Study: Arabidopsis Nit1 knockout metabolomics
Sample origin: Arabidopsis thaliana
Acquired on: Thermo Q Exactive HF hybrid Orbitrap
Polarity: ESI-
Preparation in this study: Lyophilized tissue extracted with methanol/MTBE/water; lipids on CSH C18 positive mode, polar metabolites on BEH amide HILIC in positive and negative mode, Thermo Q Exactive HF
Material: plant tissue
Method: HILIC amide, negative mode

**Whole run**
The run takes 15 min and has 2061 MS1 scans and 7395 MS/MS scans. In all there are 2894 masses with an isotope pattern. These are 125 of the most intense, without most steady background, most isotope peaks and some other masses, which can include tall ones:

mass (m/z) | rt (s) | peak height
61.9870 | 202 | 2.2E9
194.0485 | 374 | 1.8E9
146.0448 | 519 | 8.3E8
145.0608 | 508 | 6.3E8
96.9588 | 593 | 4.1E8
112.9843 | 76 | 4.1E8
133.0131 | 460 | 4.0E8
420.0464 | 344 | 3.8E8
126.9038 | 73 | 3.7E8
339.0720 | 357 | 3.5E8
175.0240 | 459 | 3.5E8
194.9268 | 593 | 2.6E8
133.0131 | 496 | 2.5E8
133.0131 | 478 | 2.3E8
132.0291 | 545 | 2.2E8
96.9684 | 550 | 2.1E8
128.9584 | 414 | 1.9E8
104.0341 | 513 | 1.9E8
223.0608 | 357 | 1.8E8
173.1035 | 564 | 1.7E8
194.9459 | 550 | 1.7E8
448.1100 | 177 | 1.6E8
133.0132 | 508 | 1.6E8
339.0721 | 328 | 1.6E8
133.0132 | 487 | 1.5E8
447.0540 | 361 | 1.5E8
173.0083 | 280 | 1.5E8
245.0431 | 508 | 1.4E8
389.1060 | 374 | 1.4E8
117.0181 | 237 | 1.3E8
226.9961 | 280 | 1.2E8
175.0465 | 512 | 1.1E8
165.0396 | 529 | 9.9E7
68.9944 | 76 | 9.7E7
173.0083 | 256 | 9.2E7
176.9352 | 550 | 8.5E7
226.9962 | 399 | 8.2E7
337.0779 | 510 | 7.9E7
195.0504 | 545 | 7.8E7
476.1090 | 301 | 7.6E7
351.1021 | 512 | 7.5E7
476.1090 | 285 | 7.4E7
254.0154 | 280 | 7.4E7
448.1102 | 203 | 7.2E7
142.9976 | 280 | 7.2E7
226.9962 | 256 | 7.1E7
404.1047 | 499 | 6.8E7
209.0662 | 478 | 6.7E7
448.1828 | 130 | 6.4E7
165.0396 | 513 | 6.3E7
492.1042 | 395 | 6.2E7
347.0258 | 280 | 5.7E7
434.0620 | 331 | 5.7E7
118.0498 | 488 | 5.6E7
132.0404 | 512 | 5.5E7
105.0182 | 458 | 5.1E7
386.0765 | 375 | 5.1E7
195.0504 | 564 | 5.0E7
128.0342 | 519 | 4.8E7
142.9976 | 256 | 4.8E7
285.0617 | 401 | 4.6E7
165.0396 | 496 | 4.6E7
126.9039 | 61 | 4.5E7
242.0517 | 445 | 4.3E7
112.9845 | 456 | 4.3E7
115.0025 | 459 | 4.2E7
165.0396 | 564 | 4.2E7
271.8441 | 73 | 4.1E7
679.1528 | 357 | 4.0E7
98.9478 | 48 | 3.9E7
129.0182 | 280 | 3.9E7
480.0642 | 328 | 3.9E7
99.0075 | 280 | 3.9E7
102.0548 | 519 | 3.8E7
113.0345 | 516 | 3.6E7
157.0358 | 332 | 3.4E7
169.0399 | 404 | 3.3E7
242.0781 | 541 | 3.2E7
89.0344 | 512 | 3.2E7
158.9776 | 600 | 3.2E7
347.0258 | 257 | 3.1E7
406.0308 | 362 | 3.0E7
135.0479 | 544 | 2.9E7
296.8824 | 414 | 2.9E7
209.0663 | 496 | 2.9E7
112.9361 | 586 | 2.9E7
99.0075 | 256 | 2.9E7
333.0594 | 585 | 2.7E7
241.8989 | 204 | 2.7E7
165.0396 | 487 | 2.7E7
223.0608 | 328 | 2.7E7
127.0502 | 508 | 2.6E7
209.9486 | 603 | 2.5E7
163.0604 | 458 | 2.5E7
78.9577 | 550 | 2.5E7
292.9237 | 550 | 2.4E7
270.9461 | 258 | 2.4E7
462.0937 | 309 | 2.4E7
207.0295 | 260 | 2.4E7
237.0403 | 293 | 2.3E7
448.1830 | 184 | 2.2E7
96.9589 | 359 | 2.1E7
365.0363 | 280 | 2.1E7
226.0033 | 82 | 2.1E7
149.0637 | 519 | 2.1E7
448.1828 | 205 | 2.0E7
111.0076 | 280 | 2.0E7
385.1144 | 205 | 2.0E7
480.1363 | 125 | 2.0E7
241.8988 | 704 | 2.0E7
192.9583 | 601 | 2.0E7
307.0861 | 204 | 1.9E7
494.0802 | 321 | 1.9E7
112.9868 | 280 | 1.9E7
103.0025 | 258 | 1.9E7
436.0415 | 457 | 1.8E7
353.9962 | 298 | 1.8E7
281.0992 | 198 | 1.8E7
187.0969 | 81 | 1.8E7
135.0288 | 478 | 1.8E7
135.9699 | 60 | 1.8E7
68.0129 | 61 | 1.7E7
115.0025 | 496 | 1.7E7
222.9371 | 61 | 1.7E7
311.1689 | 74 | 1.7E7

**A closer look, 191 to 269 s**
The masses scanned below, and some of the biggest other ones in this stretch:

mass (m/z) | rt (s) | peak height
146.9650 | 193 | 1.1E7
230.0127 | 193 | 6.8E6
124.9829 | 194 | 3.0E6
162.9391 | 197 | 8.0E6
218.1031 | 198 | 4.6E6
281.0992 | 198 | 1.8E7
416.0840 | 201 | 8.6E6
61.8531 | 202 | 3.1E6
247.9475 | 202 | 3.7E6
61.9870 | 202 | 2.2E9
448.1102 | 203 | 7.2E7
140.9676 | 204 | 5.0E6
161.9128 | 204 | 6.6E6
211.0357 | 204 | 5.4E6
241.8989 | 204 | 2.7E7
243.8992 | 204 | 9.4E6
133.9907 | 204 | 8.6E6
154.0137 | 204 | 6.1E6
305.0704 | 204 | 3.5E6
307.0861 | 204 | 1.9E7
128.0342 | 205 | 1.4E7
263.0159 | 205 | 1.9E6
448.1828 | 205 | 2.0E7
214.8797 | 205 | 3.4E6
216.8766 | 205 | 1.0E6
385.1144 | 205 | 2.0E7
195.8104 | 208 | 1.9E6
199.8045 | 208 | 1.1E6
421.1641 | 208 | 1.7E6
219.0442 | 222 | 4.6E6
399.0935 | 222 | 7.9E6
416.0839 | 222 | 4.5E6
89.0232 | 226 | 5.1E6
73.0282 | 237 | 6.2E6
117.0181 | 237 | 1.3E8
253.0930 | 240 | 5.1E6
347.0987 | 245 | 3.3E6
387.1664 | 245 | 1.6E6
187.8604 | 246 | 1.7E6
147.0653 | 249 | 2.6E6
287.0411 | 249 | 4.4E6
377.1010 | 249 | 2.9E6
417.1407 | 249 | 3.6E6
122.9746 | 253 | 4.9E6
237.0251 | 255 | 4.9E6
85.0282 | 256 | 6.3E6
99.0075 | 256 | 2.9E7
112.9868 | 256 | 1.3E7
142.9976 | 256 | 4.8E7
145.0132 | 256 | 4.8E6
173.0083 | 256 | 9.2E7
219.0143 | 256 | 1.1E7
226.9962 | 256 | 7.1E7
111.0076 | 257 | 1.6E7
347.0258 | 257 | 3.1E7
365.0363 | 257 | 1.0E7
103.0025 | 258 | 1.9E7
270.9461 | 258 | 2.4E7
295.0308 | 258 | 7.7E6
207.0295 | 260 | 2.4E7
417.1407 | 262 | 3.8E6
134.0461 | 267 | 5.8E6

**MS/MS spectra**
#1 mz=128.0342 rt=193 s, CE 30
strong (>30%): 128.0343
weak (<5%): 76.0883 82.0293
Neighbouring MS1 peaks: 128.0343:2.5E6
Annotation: The ion is C5H6NO3-. This scan alone may not settle the call. Estimated probability 0.98.
Peak formulas, by exact mass: 128.0343 = C5H6NO3- precursor; 82.0293 = C4H4NO- loss of CH2O2

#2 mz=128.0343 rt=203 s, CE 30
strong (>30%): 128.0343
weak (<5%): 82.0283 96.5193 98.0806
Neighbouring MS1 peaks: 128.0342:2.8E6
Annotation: The ion is C5H6NO3-.

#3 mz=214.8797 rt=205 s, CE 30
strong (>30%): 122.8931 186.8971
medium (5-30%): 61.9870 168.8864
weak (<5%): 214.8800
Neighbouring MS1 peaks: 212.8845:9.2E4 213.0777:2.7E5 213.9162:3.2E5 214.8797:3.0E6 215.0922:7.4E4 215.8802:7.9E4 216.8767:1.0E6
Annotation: Reads as inorganic or metal-containing ion. Estimated probability 0.80.

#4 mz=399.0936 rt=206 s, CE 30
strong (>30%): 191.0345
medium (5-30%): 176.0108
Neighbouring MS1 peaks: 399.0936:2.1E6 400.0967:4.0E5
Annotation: The ion is C17H19O11-. Estimated probability 0.96.
Peak formulas, by exact mass: 191.0345 = C10H7O4-

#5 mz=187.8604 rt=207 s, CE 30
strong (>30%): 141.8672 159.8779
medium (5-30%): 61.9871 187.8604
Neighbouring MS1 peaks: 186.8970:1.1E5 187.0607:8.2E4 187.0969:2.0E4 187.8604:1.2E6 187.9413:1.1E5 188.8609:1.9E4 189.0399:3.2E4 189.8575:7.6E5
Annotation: Reads as inorganic or metal-containing ion. Estimated probability 0.80.

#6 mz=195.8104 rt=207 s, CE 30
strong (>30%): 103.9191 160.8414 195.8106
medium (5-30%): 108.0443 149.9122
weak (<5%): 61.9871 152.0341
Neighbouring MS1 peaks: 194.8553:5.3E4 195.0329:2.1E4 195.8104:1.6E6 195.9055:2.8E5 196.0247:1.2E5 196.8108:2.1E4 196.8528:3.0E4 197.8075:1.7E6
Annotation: Reads as inorganic or metal-containing ion. This scan alone may not settle the call. Estimated probability 0.78.

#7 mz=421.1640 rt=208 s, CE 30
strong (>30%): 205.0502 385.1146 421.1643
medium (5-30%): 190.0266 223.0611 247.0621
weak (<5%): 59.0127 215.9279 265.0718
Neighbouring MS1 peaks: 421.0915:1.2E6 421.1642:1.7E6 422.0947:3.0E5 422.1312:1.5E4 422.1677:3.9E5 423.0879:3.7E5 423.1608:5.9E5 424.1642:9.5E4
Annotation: Tentative formulas, best first: C17H29N2O8S- 0.18.

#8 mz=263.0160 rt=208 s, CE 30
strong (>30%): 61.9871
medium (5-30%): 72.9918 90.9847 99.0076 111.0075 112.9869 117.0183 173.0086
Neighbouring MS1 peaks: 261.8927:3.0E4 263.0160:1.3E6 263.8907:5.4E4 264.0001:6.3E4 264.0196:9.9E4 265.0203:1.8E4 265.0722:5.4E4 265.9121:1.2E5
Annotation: Ion formula probably C7H7N2O9-. Estimated probability 0.70.
Peak formulas, by exact mass: 173.0086 = C6H5O6- loss of CH2N2O3; 117.0183 = C4H5O4-; 112.9869 = C4HO4-; 111.0075 = C5H3O3-; 99.0076 = C4H3O3-; 72.9918 = C2HO3-

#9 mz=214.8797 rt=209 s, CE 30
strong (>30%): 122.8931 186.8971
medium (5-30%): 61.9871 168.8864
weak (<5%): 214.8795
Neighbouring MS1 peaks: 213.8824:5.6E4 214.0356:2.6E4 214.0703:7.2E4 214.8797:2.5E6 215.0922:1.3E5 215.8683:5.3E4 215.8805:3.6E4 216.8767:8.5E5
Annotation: Reads as inorganic or metal-containing ion. Estimated probability 0.80.

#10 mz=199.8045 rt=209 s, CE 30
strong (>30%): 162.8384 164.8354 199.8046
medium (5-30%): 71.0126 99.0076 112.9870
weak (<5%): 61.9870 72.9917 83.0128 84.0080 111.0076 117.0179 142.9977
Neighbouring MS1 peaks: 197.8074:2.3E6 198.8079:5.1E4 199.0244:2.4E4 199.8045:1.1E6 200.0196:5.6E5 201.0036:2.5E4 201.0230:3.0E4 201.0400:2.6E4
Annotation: Reads as inorganic or metal-containing ion. Estimated probability 0.80.

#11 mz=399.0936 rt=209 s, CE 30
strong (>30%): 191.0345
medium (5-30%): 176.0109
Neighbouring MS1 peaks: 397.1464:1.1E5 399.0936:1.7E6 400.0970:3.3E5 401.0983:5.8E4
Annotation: [M+HCOO]- of C16H18O9; a weak lead is Scopolin, COc1cc2ccc(=O)oc2cc1OC1OC(CO)C(O)C(O)C1O or something close to it. Estimated probability 0.56.
Peak formulas, by exact mass: 191.0345 = C10H7O4-

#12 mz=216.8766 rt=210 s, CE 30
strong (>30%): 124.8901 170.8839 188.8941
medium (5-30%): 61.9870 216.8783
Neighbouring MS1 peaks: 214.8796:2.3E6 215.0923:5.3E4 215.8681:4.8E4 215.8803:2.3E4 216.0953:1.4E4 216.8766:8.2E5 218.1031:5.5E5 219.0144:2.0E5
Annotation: Reads as inorganic or metal-containing ion. Estimated probability 0.80.

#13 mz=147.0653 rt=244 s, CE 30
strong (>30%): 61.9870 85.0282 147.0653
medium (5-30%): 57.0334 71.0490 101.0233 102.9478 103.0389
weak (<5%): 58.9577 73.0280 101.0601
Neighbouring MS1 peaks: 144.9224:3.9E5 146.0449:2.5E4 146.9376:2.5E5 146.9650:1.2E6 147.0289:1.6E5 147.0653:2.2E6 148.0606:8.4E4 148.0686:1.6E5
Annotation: The ion is C6H11O4-. Estimated probability 1.00.
Peak formulas, by exact mass: 147.0653 = C6H11O4- precursor; 103.0389 = C4H7O3- loss of C2H4O; 101.0601 = C5H9O2- loss of CH2O2; 101.0233 = C4H5O3- loss of C2H6O; 85.0282 = C4H5O2- loss of C2H6O2; 73.0280 = C3H5O2- loss of C3H6O2; 71.0490 = C4H7O- loss of C2H4O3; 57.0334 = C3H5O- loss of C3H6O3

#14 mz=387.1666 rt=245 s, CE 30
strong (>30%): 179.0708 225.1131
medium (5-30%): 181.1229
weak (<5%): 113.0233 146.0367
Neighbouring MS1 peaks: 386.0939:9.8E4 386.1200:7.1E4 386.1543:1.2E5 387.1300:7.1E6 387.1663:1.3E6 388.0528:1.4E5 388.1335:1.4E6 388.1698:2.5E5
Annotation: Ion C18H27O9-, likely [M-H]- of C18H28O9; structure open. This scan alone may not settle the call. Estimated probability 0.71. The spectrum may be mixed.
Peak formulas, by exact mass: 225.1131 = C12H17O4-; 181.1229 = C11H17O2-; 179.0708 = C10H11O3-

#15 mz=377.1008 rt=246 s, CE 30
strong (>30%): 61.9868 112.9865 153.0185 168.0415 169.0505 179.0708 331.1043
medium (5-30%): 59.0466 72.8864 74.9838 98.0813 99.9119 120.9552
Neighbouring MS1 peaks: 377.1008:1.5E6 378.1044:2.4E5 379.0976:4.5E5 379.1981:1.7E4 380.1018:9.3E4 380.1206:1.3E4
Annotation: Ion formula probably C16H22ClO8-. Estimated probability 0.77.
Peak formulas, by exact mass: 179.0708 = C10H11O3-; 169.0505 = C8H9O4-; 153.0185 = C7H5O4-; 112.9865 = C4HO4-

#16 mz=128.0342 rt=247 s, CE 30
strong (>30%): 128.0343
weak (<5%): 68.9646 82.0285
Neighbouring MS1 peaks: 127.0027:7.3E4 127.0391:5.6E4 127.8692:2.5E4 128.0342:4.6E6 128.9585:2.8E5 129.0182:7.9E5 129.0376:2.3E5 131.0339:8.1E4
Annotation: The ion is C5H6NO3-. This scan alone may not settle the call. Estimated probability 0.97.
Peak formulas, by exact mass: 128.0343 = C5H6NO3- precursor; 82.0285 = C4H4NO- loss of CH2O2

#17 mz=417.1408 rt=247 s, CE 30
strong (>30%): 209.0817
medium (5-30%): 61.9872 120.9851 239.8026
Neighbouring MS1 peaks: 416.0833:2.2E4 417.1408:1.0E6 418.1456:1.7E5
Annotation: Ion formula probably C18H25O11-. Estimated probability 0.52.
Peak formulas, by exact mass: 209.0817 = C11H13O4-

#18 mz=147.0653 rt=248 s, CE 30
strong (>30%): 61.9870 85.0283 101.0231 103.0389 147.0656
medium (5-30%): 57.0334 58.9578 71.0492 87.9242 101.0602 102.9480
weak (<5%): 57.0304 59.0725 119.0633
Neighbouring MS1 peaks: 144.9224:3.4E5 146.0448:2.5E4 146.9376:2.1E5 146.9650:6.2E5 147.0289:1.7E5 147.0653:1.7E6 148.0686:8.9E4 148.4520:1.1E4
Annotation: The ion is C6H11O4-. Estimated probability 1.00.
Peak formulas, by exact mass: 147.0656 = C6H11O4- precursor; 103.0389 = C4H7O3- loss of C2H4O; 101.0602 = C5H9O2- loss of CH2O2; 101.0231 = C4H5O3- loss of C2H6O; 85.0283 = C4H5O2- loss of C2H6O2; 71.0492 = C4H7O- loss of C2H4O3; 57.0334 = C3H5O- loss of C3H6O3

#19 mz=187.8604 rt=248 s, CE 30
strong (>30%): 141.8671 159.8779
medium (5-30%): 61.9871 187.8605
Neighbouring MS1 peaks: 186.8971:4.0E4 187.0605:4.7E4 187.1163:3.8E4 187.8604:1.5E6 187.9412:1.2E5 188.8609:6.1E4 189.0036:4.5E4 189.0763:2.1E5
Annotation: Reads as inorganic or metal-containing ion. Estimated probability 0.80.

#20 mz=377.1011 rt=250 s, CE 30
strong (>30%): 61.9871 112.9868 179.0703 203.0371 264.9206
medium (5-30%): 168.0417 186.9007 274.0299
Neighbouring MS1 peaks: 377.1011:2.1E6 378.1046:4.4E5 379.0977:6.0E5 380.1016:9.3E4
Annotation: Ion formula probably C16H22ClO8-. This scan alone may not settle the call. Much of the strong signal is not assigned to this ion.

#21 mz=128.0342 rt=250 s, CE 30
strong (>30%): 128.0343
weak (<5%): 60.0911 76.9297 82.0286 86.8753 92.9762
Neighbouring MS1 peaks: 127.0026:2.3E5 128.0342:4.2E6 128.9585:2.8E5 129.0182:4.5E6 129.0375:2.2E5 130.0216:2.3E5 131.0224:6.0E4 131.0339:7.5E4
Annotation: Ion formula probably C5H6NO3-.

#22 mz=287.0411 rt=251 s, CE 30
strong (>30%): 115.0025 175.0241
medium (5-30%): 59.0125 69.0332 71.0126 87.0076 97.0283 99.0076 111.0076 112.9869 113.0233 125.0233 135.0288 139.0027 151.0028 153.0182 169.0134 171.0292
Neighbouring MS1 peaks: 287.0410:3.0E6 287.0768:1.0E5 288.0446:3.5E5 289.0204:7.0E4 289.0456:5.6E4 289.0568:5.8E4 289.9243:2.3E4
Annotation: Ion C11H11O9-, likely [M-H]- of C11H12O9; structure open. Estimated probability 0.76.
Peak formulas, by exact mass: 175.0241 = C6H7O6-; 171.0292 = C7H7O5-; 169.0134 = C7H5O5-; 153.0182 = C7H5O4-; 135.0288 = C4H7O5-; 125.0233 = C6H5O3-; 115.0025 = C4H3O4-; 113.0233 = C5H5O3-; 112.9869 = C4HO4-; 111.0076 = C5H3O3-; 99.0076 = C4H3O3-; 97.0283 = C5H5O2-; 87.0076 = C3H3O3-; 71.0126 = C3H3O2-; 69.0332 = C4H5O-; 59.0125 = C2H3O2-

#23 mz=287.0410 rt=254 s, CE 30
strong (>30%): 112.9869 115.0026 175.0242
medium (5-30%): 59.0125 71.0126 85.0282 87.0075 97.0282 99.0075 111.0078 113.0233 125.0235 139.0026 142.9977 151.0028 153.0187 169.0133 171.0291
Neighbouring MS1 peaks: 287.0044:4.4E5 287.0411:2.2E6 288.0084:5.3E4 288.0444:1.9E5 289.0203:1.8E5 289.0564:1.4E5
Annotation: Ion formula probably C11H11O9-. Estimated probability 0.76.
Peak formulas, by exact mass: 175.0242 = C6H7O6-; 171.0291 = C7H7O5-; 169.0133 = C7H5O5-; 153.0187 = C7H5O4-; 142.9977 = C5H3O5-; 125.0235 = C6H5O3-; 115.0026 = C4H3O4-; 113.0233 = C5H5O3-; 112.9869 = C4HO4-; 111.0078 = C5H3O3-; 99.0075 = C4H3O3-; 97.0282 = C5H5O2-; 87.0075 = C3H3O3-; 85.0282 = C4H5O2-; 71.0126 = C3H3O2-; 59.0125 = C2H3O2-

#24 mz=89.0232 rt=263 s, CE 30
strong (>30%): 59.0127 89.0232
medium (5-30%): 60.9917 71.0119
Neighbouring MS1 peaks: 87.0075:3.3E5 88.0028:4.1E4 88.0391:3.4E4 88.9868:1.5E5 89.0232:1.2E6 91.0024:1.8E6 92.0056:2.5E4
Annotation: Ion C3H5O3-, likely [M-H]- of C3H6O3; structure open. Estimated probability 0.89.
Peak formulas, by exact mass: 89.0232 = C3H5O3- precursor; 71.0119 = C3H3O2- loss of H2O; 60.9917 = CHO3- loss of C2H4; 59.0127 = C2H3O2- loss of CH2O
Chance of each structure for C3H6O3 [M-H]-: 3-hydroxypropionic acid, O=C(O)CCO, p=0.25; Dihydroxyacetone, O=C(CO)CO, p=0.14; oxetane-2,2-diol, OC1(O)CCO1, p=0.03; none of these, p=0.58

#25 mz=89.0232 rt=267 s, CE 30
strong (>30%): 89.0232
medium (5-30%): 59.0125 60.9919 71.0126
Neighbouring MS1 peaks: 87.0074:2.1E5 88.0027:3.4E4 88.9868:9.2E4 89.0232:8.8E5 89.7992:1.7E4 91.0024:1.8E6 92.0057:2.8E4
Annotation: Ion C3H5O3-, likely [M-H]- of C3H6O3; structure open. Estimated probability 0.88.
Peak formulas, by exact mass: 89.0232 = C3H5O3- precursor; 71.0126 = C3H3O2- loss of H2O; 60.9919 = CHO3- loss of C2H4; 59.0125 = C2H3O2- loss of CH2O
Chance of each structure for C3H6O3 [M-H]-: 3-hydroxypropionic acid, O=C(O)CCO, p=0.25; Dihydroxyacetone, O=C(CO)CO, p=0.14; oxetane-2,2-diol, OC1(O)CCO1, p=0.03; none of these, p=0.58

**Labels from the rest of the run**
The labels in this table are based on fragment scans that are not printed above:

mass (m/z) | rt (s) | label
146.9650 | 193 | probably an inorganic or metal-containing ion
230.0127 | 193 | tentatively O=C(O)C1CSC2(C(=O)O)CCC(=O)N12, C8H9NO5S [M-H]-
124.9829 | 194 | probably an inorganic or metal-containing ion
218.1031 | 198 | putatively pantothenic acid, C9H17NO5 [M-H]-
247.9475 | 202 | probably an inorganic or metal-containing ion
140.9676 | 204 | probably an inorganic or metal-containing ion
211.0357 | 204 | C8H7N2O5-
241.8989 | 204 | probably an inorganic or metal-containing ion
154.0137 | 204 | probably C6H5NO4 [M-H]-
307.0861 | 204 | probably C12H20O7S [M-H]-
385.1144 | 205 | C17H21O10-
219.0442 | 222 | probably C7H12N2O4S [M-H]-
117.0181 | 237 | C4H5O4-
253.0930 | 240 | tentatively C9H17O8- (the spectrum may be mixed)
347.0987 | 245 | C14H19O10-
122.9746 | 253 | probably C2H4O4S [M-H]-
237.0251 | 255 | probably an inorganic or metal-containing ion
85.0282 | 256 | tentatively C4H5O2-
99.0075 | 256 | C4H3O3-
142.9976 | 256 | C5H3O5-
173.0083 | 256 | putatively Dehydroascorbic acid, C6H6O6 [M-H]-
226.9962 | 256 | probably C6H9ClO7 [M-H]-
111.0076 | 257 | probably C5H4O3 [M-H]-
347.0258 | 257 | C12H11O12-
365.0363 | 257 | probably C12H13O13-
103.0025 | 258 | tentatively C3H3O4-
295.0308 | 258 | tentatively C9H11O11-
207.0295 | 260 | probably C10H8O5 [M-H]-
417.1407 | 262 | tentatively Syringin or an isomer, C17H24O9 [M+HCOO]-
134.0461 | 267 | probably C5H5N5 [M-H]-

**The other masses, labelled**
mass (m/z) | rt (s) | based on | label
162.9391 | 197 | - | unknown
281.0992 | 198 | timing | probably [M+NO3]- of the molecule that gives 218.1031 (putatively pantothenic acid)
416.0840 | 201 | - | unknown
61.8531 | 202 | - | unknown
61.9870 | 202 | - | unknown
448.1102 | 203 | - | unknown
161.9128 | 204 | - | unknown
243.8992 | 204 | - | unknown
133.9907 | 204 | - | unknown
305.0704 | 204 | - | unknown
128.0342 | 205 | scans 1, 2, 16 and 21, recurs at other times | probably C5H6NO3- (perhaps background, or a peak's tail)
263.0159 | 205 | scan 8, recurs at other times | tentatively C7H7N2O9- (perhaps background, or a peak's tail)
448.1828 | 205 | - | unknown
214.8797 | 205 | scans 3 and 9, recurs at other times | probably an inorganic or metal-containing ion (perhaps background, or a peak's tail)
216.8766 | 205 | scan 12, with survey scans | probably an isotope peak of 214.8797
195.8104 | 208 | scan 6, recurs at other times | probably an inorganic or metal-containing ion (perhaps background, or a peak's tail)
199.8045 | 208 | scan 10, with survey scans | probably an isotope peak of 197.8074
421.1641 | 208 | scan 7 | unknown
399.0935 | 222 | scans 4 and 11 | tentatively Scopolin or an isomer, C16H18O9 [M+HCOO]-
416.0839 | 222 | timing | probably [M+NO3]- of the molecule that gives 399.0935 (tentatively Scopolin or an isomer)
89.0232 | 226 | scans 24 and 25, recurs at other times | probably C3H6O3 [M-H]- (perhaps background, or a peak's tail)
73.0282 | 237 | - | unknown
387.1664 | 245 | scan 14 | probably C18H28O9 [M-H]- (the spectrum may be mixed)
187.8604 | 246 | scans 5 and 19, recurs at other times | probably an inorganic or metal-containing ion (perhaps background, or a peak's tail)
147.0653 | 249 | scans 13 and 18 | C6H11O4-
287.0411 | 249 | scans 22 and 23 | probably C11H12O9 [M-H]-
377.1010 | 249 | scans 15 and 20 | tentatively C16H22ClO8-
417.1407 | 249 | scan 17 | tentatively C18H25O11-
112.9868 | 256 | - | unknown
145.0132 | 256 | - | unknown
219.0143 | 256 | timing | probably [M+HCOO]- of the molecule that gives 173.0083 (putatively Dehydroascorbic acid)
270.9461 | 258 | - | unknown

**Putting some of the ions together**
- At 198 s, 2 masses probably come from one molecule, putatively pantothenic acid (C9H17NO5): 218.1031 [M-H]- and 281.0992 [M+NO3]-.
- At 222 s, 2 masses probably come from one molecule, tentatively Scopolin or an isomer (C16H18O9): 399.0935 [M+HCOO]- and 416.0839 [M+NO3]-.
- At 256 s, 2 masses probably come from one molecule, putatively Dehydroascorbic acid (C6H6O6): 173.0083 [M-H]- and 219.0143 [M+HCOO]-.